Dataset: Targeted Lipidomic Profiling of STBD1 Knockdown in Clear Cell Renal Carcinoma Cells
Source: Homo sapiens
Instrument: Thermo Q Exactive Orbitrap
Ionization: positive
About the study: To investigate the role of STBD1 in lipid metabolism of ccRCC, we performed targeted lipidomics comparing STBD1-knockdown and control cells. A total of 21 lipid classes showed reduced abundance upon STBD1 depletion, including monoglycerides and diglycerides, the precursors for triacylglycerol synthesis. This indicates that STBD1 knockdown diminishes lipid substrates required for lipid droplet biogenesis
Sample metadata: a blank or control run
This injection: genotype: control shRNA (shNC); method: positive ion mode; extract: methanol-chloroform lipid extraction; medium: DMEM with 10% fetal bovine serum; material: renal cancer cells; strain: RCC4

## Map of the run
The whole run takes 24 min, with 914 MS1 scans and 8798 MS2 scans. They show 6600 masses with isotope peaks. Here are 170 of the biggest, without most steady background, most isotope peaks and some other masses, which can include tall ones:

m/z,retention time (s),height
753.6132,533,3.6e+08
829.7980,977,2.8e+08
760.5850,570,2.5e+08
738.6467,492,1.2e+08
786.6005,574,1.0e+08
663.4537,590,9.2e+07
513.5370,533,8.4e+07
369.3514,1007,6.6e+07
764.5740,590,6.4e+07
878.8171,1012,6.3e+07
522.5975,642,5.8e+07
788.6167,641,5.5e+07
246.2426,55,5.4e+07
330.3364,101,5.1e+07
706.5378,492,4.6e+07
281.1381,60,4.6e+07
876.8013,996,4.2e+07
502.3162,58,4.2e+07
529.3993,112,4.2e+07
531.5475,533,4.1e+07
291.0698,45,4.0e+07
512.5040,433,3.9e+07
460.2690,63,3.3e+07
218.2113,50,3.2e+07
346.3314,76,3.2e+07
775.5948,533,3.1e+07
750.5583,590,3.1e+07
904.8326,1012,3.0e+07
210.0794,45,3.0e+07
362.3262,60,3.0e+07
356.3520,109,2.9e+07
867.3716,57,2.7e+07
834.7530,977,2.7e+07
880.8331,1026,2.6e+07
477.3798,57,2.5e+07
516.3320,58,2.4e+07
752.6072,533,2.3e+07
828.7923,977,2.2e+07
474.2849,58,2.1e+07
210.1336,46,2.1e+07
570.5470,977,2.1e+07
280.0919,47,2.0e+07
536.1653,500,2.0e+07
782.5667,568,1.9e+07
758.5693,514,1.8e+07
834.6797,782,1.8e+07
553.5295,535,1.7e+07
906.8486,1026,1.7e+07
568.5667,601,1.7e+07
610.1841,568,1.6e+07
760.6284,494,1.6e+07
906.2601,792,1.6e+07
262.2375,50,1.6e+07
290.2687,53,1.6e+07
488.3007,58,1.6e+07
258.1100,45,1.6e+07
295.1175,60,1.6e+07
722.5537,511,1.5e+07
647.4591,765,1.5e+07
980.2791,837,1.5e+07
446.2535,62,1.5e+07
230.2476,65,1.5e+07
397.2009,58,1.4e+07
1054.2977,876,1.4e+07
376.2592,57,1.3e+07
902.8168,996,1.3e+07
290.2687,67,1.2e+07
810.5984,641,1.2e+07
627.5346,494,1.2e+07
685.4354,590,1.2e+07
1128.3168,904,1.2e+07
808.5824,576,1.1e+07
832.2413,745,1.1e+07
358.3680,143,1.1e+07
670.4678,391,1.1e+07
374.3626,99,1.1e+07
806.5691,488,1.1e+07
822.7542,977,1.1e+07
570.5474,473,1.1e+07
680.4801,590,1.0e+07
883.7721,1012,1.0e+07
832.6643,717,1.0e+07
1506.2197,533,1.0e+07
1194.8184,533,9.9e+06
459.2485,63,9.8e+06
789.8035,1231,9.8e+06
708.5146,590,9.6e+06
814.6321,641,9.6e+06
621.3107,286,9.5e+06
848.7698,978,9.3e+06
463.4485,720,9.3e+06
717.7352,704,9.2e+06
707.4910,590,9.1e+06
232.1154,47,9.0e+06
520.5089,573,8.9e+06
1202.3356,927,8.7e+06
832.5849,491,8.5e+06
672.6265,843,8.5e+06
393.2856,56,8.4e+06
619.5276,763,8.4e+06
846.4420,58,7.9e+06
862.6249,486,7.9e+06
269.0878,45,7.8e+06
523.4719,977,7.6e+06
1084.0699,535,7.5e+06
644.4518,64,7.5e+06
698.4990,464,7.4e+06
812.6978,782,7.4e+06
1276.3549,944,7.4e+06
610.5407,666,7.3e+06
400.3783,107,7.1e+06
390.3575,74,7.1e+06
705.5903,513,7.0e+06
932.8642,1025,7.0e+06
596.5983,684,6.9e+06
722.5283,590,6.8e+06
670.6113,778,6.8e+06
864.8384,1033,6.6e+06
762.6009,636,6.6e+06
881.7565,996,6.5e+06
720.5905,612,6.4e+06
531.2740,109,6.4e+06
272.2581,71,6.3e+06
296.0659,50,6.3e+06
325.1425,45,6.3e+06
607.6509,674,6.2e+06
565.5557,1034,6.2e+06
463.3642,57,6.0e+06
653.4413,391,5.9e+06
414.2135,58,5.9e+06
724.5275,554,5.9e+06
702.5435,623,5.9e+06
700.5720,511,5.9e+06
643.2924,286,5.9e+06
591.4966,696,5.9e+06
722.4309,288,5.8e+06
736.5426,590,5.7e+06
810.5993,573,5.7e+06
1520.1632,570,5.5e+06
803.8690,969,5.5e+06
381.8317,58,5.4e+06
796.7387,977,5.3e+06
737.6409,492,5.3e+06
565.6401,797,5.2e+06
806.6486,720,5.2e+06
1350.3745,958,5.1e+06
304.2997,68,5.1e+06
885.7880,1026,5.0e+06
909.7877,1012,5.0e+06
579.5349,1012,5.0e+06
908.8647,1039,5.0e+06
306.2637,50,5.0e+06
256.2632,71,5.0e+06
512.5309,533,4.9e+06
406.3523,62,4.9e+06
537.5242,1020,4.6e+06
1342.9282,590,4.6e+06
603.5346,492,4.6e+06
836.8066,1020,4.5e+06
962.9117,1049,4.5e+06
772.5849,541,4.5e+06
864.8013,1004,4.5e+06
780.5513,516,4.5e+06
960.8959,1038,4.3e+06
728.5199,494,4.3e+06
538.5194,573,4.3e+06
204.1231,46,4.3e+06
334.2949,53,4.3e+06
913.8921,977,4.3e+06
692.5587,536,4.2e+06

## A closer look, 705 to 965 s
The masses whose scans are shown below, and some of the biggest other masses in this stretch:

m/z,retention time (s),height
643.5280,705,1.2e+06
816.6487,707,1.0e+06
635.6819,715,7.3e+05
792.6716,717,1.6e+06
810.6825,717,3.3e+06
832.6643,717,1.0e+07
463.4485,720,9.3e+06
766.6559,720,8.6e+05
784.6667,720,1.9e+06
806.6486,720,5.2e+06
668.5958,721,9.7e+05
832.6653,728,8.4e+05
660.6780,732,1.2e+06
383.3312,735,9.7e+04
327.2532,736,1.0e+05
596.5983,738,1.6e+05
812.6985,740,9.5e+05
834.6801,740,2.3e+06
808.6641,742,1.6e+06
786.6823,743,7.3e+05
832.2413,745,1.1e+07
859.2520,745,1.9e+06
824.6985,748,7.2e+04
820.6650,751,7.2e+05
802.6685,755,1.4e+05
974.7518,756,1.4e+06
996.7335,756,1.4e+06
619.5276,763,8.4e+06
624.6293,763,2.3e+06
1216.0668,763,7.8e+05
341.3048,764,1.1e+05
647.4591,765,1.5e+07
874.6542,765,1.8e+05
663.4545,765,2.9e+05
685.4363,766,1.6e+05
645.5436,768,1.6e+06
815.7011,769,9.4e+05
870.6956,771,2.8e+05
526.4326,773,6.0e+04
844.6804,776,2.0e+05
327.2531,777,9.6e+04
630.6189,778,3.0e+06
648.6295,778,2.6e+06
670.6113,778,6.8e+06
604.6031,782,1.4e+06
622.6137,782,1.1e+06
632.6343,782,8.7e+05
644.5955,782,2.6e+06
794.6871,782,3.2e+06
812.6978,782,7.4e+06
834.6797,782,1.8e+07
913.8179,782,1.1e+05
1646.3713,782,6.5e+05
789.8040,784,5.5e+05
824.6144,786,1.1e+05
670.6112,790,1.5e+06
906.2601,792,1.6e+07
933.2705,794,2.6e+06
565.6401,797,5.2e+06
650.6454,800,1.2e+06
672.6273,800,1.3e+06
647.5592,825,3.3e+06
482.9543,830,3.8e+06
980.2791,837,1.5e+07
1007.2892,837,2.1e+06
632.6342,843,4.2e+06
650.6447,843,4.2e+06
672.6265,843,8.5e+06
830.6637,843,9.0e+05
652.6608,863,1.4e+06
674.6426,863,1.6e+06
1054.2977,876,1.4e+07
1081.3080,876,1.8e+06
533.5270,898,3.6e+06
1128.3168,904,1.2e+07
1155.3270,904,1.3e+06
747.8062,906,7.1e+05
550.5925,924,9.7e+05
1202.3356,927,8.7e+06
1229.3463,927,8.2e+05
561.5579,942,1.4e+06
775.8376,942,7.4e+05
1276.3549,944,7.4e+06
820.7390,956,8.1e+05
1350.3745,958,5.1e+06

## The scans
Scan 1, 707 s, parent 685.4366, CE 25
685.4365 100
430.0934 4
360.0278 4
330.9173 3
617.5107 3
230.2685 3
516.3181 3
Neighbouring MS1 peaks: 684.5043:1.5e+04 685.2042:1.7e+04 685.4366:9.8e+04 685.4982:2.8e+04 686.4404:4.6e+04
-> The ion is C42H63NaO4P+. This ion alone may not settle the call.

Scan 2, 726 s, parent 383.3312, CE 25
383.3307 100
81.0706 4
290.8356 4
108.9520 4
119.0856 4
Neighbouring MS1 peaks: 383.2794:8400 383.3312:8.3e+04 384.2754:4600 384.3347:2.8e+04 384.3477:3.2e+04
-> Best ion formula, uncertain: C27H43O+. Estimated probability 0.81.
Ranked candidates:
  C=C1CCC2CC12C#CC1(O)CCCC2(C)C(C(C)CCCC(C)C)CCC12 as [M+H]+ (0.27)
  CC(C)CCCC(C)C1CCC2C3C=CC4(OO)CC(O)CCC4(C)C3CCC12C as [M+H-2H2O]+ (0.11)
  CC(C)CCCC(C)C1CCC2C3C(C=O)=C4C=CCCC4(C)C3CCC12C as [M+H]+ (0.08)
  CC(C)CCCC(C)C1CCC2C3CC(=O)C4=CC=CCC4(C)C3CCC12C as [M+H]+ (0.06)
  CCCCCc1ccc2c(c1)CCC(C1CCC3CC(OCC)CCC3C1)C2 as [M+H]+ (0.03)
  none of these (0.45)
Peaks:
  383.3307 C27H43O+ precursor
  119.0856 C9H11+
  81.0706 C6H9+

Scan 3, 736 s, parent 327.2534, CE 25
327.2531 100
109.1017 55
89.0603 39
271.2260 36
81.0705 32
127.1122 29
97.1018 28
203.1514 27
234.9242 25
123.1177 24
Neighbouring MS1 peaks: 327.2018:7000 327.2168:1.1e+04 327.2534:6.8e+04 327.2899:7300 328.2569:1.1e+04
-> Best ion formula, uncertain: C19H35O4+. Estimated probability 0.82.
Peaks:
  327.2531 C19H35O4+ precursor
  127.1122 C8H15O+
  123.1177 C9H15+
  109.1017 C8H13+
  97.1018 C7H13+
  81.0705 C6H9+

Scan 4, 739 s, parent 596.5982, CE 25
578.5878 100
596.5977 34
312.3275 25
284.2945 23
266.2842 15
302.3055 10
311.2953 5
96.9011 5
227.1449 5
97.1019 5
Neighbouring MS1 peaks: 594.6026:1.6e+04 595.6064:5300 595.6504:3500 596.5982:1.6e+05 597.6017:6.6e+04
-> [M+H]+ of Cer 38:0;O2, C38H77NO3; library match, given at the level the spectrum supports. Belongs to ceramide.
Peaks:
  596.5977 C38H78NO3+ precursor
  578.5878 C38H76NO2+ (loss of H2O)
  312.3275 C20H42NO+
  97.1019 C7H13+

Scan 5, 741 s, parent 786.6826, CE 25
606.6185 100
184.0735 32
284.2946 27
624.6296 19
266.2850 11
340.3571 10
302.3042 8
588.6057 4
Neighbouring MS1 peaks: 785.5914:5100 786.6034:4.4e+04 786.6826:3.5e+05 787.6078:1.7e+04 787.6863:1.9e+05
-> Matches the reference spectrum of HexCer 40:0;O2: C46H91NO8, ion [M+H]+. Belongs to hexosylceramide.
Peaks:
  266.2850 C18H36N+

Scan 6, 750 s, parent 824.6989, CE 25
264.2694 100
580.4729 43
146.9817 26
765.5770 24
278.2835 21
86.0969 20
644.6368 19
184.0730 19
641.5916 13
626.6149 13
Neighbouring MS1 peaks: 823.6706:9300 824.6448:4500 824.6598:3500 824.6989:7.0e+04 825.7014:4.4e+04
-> Level 3: HexCer 18:1;O2/25:1 | C49H93NO8 | [M+H]+.
Peaks:
  644.6368 C43H82NO2+
  580.4729 C35H64O6+•
  264.2694 C18H34N+

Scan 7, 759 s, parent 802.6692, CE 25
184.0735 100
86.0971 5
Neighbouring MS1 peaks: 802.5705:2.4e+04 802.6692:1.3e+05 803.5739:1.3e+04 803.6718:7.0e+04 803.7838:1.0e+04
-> Level 3: PC O-38:1 | C46H92NO7P | [M+H]+.
Peaks:
  184.0735 C5H15NO4P+
  86.0971 C5H12N+

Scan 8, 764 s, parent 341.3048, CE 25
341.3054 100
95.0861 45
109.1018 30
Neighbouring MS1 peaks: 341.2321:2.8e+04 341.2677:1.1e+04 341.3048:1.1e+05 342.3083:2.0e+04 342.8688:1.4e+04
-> Tentatively the lipid MG 18:0 (C21H42O4, [M+H-H2O]+). This scan alone may not settle the call. Estimated probability 0.56.
Peaks:
  341.3054 C21H41O3+ precursor
  109.1018 C8H13+
  95.0861 C7H11+

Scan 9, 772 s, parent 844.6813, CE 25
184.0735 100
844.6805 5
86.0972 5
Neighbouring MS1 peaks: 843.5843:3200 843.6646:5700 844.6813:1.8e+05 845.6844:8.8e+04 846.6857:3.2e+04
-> phosphatidylcholine; PC 40:1; C48H94NO8P; [M+H]+.
Peaks:
  844.6805 C48H95NO8P+ precursor
  184.0735 C5H15NO4P+
  86.0972 C5H12N+

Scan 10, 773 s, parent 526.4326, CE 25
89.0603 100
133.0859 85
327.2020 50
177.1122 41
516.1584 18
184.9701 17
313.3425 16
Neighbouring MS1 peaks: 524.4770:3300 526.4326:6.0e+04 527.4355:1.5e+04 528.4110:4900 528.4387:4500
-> Ion C27H60NO8+, likely [M+NH4]+ of C27H56O8; structure open. Estimated probability 0.97. Likely class: Organooxygen compounds.
Ranked candidates for C27H56O8 [M+NH4]+:
  CCCCCCCCCCCCCOCCOCCOCCOCCOCCOCCOCCO (0.19)
  CCCCCCCCCCCC(C)OCCOCCOCCOCCOCCOCCOCCO (in silico) (0.10)
  none of these (0.71)
Peaks:
  327.2020 C14H31O8+

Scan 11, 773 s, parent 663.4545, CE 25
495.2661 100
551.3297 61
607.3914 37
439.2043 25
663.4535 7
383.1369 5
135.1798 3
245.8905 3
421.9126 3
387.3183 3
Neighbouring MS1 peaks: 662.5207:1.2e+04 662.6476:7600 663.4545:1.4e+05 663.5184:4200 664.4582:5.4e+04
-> Neutral formula C42H63O4P ([M+H]+); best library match Tris(2,4-di-tert-butylphenyl)phosphate, SMILES CC(C)(C)c1ccc(OP(=O)(Oc2ccc(C(C)(C)C)cc2C(C)(C)C)Oc2ccc(C(C)(C)C)cc2C(C)(C)C)c(C(C)(C)C)c1. Belongs to Organic phosphoric acids and derivatives.
Peaks:
  663.4535 C42H64O4P+ precursor
  551.3297 C34H48O4P+
  439.2043 C26H32O4P+

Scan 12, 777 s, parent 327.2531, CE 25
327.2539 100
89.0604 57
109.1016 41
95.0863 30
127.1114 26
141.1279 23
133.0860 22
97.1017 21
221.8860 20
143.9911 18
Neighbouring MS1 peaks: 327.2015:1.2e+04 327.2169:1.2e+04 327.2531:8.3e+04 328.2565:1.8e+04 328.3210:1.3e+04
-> The ion is C19H35O4+. Estimated probability 1.00.
Peaks:
  327.2539 C19H35O4+ precursor
  141.1279 C9H17O+
  127.1114 C8H15O+
  109.1016 C8H13+
  97.1017 C7H13+
  95.0863 C7H11+

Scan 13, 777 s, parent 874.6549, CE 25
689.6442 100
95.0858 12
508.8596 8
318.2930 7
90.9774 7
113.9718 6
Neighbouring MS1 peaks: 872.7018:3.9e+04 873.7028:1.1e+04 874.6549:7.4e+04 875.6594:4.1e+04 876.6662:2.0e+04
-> Lipid: PS 42:1 (C48H92NO10P, [M+H]+).
Peaks:
  95.0858 C7H11+

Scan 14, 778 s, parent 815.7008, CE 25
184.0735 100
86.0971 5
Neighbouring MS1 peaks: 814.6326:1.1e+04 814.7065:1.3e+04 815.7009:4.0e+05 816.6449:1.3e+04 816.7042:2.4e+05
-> [M+H]+ of SM 42:1;O2, C47H95N2O6P. Estimated probability 0.92.
Peaks:
  184.0735 C5H15NO4P+
  86.0971 C5H12N+

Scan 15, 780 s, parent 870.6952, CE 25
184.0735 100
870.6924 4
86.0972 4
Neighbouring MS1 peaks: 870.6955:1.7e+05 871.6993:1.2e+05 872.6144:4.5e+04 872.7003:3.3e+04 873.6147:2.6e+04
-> Ion C50H97NO8P+, likely [M+H]+ of C50H96NO8P; structure open. Estimated probability 0.98. Likely class: Glycerophospholipids.
Peaks:
  870.6924 C50H97NO8P+ precursor
  184.0735 C5H15NO4P+

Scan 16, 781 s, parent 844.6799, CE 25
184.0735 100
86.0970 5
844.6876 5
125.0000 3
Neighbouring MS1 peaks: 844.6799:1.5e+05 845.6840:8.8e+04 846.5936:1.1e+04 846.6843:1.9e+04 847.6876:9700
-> Ion C48H95NO8P+, likely [M+H]+ of C48H94NO8P; structure open. Estimated probability 1.00. Likely class: Glycerophospholipids.
Peaks:
  844.6876 C48H95NO8P+ precursor
  184.0735 C5H15NO4P+
  86.0970 C5H12N+

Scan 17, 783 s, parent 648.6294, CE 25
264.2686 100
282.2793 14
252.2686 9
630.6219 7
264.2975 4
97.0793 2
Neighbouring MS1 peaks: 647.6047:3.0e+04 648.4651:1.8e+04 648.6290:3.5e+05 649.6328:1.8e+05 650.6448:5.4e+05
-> Cer 18:1;O2/24:1, C42H81NO3, [M+H]+; ceramide by its class-specific fragments.
Peaks:
  630.6219 C42H80NO2+ (loss of H2O)

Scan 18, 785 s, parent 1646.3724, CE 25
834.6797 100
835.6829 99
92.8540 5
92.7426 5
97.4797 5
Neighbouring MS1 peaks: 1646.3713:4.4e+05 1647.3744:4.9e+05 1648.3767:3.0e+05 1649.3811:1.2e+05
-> The ion is C96H186N2NaO16+. This ion alone may not settle the call. Some main peaks are unassigned, so the spectrum may be mixed.

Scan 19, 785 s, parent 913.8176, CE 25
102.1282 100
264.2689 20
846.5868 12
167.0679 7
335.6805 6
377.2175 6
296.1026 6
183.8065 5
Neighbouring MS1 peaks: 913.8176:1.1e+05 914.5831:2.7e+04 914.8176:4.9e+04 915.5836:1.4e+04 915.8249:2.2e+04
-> Ion C54H109N2O8+, likely [M+NH4]+ of C54H105NO8; structure open. This scan alone may not settle the call. Estimated probability 0.71.
Peaks:
  377.2175 C18H33O8+
  264.2689 C18H34N+
  167.0679 C4H11N2O5+
  102.1282 C6H16N+

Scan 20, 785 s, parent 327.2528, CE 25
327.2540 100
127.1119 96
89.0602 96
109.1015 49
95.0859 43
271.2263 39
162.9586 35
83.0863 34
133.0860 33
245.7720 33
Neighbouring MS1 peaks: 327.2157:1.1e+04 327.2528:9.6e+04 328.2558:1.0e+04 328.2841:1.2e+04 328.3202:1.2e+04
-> The ion is C19H35O4+. Estimated probability 1.00.
Peaks:
  327.2540 C19H35O4+ precursor
  127.1119 C8H15O+
  109.1015 C8H13+
  95.0859 C7H11+
  83.0863 C6H11+

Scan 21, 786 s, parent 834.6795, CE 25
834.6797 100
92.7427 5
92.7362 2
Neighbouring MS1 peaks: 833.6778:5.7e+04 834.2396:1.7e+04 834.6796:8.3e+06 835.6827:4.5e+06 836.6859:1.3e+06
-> The ion is C48H93NNaO8+. This ion alone may not settle the call.

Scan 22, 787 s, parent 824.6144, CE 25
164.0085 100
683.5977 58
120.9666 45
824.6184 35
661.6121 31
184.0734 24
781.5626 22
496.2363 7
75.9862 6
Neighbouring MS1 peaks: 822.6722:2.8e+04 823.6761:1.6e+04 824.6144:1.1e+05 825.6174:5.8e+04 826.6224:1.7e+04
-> The ion is C45H88NNaO8P+. Estimated probability 0.97.
Peaks:
  824.6184 C45H88NNaO8P+ precursor
  683.5977 C43H80NaO4+
  661.6121 C41H82NaO4+
  164.0085 C2H8NNaO4P+

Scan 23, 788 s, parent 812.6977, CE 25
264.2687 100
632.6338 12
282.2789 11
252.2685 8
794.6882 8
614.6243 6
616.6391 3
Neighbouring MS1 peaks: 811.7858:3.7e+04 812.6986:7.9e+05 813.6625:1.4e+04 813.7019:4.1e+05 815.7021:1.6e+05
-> Appears at about the same time as scan 21, and the two masses fit one molecule, C48H93NO8, as [M+Na]+ there and [M+H]+ here. Lipid: HexCer 18:1;O2/24:0 (C48H93NO8, [M+H]+).
Peaks:
  794.6882 C48H92NO7+ (loss of H2O)
  614.6243 C42H80NO+

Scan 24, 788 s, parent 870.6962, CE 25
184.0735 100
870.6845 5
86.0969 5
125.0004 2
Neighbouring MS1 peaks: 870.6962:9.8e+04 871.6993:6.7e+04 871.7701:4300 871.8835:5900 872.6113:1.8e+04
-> [M+H]+ of PC 42:2, C50H96NO8P (rule-based lipid annotation).
Peaks:
  184.0735 C5H15NO4P+
  86.0969 C5H12N+

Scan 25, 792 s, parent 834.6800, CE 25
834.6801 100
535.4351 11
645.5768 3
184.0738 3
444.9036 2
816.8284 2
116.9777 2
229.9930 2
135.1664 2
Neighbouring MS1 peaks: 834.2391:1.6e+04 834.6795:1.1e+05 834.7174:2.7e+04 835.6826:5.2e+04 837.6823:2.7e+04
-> Comes out with scan 23, and together they fit one molecule, C48H93NO8, as [M+H]+ there and [M+Na]+ here. [M+Na]+ of HexCer 42:1;O2, C48H93NO8. This ion alone may not settle the call. Estimated probability 0.91.
Peaks:
  834.6801 C48H93NNaO8+ precursor
  535.4351 C31H60NaO5+

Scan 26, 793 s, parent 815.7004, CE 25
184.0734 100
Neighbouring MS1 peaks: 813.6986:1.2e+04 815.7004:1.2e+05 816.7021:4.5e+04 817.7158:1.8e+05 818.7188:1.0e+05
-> Lipid: SM 42:1;O2 (C47H95N2O6P, [M+H]+). Only the total of carbons and double bonds is known.
Peaks:
  184.0734 C5H15NO4P+

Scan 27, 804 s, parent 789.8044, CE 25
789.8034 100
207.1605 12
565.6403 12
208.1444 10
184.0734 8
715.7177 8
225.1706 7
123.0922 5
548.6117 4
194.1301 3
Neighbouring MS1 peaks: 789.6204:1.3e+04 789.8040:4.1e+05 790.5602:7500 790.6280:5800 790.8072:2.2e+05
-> By mass alone: 123.0922 C7H11N2+.

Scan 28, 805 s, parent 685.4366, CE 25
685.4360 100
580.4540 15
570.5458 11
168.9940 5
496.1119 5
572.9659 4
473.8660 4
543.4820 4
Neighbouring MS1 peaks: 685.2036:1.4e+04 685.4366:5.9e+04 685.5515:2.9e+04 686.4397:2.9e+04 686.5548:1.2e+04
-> The ion is C42H63NaO4P+. This ion alone may not settle the call.

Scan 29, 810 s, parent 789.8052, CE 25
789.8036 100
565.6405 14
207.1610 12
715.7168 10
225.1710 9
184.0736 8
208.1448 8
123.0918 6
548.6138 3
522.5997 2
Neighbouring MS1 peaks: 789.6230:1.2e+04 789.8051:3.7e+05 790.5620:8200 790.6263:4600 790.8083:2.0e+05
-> By mass alone: 123.0918 C7H11N2+.

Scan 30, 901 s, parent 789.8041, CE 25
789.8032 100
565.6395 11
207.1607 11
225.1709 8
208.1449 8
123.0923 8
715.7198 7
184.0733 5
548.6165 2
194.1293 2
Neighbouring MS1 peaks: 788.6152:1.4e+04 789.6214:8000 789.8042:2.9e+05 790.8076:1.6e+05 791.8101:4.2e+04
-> By mass alone: 123.0923 C7H11N2+.

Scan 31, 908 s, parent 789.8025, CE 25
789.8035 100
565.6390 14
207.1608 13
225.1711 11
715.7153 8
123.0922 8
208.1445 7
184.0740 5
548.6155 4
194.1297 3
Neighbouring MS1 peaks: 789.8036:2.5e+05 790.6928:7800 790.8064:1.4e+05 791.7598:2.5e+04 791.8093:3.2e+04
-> By mass alone: 123.0922 C7H11N2+.

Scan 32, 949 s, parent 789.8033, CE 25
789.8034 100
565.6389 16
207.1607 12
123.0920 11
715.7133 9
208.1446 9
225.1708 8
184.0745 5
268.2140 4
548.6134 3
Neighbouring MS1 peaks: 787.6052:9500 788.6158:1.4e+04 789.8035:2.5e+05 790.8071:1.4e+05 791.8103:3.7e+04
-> By mass alone: 123.0920 C7H11N2+.

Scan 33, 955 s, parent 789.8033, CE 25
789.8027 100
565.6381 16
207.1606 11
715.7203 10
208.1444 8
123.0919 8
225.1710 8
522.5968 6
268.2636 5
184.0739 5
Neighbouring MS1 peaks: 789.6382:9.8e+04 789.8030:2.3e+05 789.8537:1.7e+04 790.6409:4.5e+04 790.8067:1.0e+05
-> By mass alone: 123.0919 C7H11N2+.

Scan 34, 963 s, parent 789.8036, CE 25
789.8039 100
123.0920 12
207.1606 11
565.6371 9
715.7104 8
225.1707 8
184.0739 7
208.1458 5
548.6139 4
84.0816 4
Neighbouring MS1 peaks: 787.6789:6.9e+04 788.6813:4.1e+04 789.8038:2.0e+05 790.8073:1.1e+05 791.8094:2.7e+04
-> By mass alone: 123.0920 C7H11N2+, 84.0816 C5H10N+. Often a marker: 84.0816 (lysine or pipecolate immonium); isomers are possible.

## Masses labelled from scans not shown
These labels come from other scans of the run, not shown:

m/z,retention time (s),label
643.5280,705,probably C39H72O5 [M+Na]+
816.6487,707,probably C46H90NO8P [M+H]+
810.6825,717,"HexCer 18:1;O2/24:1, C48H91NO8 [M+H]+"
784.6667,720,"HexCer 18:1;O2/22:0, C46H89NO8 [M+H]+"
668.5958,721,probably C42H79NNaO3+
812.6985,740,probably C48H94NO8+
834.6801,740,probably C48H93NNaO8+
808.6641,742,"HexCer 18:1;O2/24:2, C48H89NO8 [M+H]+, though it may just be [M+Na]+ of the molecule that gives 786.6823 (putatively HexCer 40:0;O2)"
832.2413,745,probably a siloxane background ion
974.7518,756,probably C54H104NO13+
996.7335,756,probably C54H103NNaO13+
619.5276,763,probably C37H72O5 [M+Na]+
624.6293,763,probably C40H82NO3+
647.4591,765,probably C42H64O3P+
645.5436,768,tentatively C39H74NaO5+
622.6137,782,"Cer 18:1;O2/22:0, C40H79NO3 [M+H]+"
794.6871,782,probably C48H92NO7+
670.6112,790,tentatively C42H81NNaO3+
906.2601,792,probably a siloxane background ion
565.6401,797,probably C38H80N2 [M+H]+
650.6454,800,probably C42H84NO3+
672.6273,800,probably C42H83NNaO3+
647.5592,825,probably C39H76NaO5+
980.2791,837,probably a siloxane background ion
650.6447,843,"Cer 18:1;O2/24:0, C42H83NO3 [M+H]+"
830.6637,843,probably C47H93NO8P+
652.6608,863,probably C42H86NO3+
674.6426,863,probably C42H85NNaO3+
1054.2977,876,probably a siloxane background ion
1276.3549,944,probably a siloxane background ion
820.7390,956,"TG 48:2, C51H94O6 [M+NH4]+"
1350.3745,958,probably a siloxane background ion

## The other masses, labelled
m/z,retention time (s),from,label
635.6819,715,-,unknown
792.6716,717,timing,probably [M+H-H2O]+ of the molecule that gives 810.6825 (HexCer 18:1;O2/24:1)
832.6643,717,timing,probably [M+Na]+ of the molecule that gives 810.6825 (HexCer 18:1;O2/24:1)
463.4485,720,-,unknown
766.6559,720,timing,probably [M+H-H2O]+ of the molecule that gives 784.6667 (HexCer 18:1;O2/22:0)
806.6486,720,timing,probably [M+Na]+ of the molecule that gives 784.6667 (HexCer 18:1;O2/22:0)
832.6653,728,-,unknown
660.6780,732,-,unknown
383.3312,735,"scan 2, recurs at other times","tentatively C27H43O+ (perhaps background, or a peak's tail)"
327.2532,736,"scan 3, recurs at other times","tentatively C19H35O4+ (perhaps background, or a peak's tail)"
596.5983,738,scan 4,"putatively Cer 38:0;O2, C38H77NO3 [M+H]+"
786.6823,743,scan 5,"putatively HexCer 40:0;O2, C46H91NO8 [M+H]+"
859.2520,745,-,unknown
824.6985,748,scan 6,"HexCer 18:1;O2/25:1, C49H93NO8 [M+H]+"
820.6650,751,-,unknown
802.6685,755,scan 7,"PC O-38:1, C46H92NO7P [M+H]+"
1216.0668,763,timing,probably [2M+Na]+ of the molecule that gives 619.5276 (C37H72O5)
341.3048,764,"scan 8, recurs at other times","tentatively MG 18:0, C21H42O4 [M+H-H2O]+ (perhaps background, or a peak's tail)"
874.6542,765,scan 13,"PS 42:1, C48H92NO10P [M+H]+"
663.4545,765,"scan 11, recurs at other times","putatively Tris(2,4-di-tert-butylphenyl)phosphate, C42H63O4P [M+H]+, usually a lab contaminant (perhaps background, or a peak's tail)"
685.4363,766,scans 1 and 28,probably C42H63NaO4P+
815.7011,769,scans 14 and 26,"SM 42:1;O2, C47H95N2O6P [M+H]+"
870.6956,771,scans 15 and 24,"PC 42:2, C50H96NO8P [M+H]+"
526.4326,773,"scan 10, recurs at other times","probably C27H56O8 [M+NH4]+ (perhaps background, or a peak's tail)"
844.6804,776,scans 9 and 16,"PC 40:1, C48H94NO8P [M+H]+"
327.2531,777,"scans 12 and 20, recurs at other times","C19H35O4+ (perhaps background, or a peak's tail)"
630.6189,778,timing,probably [M+H-H2O]+ of the molecule that gives 648.6295 (Cer 18:1;O2/24:1)
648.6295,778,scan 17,"Cer 18:1;O2/24:1, C42H81NO3 [M+H]+"
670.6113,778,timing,probably [M+Na]+ of the molecule that gives 648.6295 (Cer 18:1;O2/24:1)
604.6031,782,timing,probably [M+H-H2O]+ of the molecule that gives 622.6137 (Cer 18:1;O2/22:0)
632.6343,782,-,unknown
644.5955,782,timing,probably [M+Na]+ of the molecule that gives 622.6137 (Cer 18:1;O2/22:0)
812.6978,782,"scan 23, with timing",probably [M+H]+ of the molecule that gives 834.6797 (likely HexCer 42:1;O2)
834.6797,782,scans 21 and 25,"likely HexCer 42:1;O2, C48H93NO8 [M+Na]+"
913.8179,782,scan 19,probably C54H105NO8 [M+NH4]+
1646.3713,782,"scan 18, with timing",probably [2M+Na]+ of the molecule that gives 834.6797 (likely HexCer 42:1;O2)
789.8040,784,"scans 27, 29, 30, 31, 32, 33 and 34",unknown
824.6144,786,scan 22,C45H88NNaO8P+
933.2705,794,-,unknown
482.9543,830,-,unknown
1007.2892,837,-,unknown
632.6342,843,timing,probably [M+H-H2O]+ of the molecule that gives 650.6447 (Cer 18:1;O2/24:0)
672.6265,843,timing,probably [M+Na]+ of the molecule that gives 650.6447 (Cer 18:1;O2/24:0)
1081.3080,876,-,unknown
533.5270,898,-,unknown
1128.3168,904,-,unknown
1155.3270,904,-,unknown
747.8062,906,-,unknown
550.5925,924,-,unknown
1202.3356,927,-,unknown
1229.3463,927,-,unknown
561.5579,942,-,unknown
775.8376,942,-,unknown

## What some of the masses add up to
- At 717 s, 3 masses probably come from one molecule, HexCer 18:1;O2/24:1 (C48H91NO8): 810.6825 [M+H]+, 832.6643 [M+Na]+ and 792.6716 [M+H-H2O]+.
- At 720 s, 3 masses probably come from one molecule, HexCer 18:1;O2/22:0 (C46H89NO8): 784.6667 [M+H]+, 806.6486 [M+Na]+ and 766.6559 [M+H-H2O]+.
- At 763 s, 2 masses probably come from one molecule, C37H72O5: 619.5276 [M+Na]+ and 1216.0668 [2M+Na]+.
- At 778 s, 3 masses probably come from one molecule, Cer 18:1;O2/24:1 (C42H81NO3): 648.6295 [M+H]+, 670.6113 [M+Na]+ and 630.6189 [M+H-H2O]+.
- At 782 s, 3 masses probably come from one molecule, likely HexCer 42:1;O2 (C48H93NO8): 834.6797 [M+Na]+, 812.6978 [M+H]+ and 1646.3713 [2M+Na]+.
- At 782 s, 3 masses probably come from one molecule, Cer 18:1;O2/22:0 (C40H79NO3): 622.6137 [M+H]+, 644.5955 [M+Na]+ and 604.6031 [M+H-H2O]+.
- At 843 s, 3 masses probably come from one molecule, Cer 18:1;O2/24:0 (C42H83NO3): 650.6447 [M+H]+, 672.6265 [M+Na]+ and 632.6342 [M+H-H2O]+.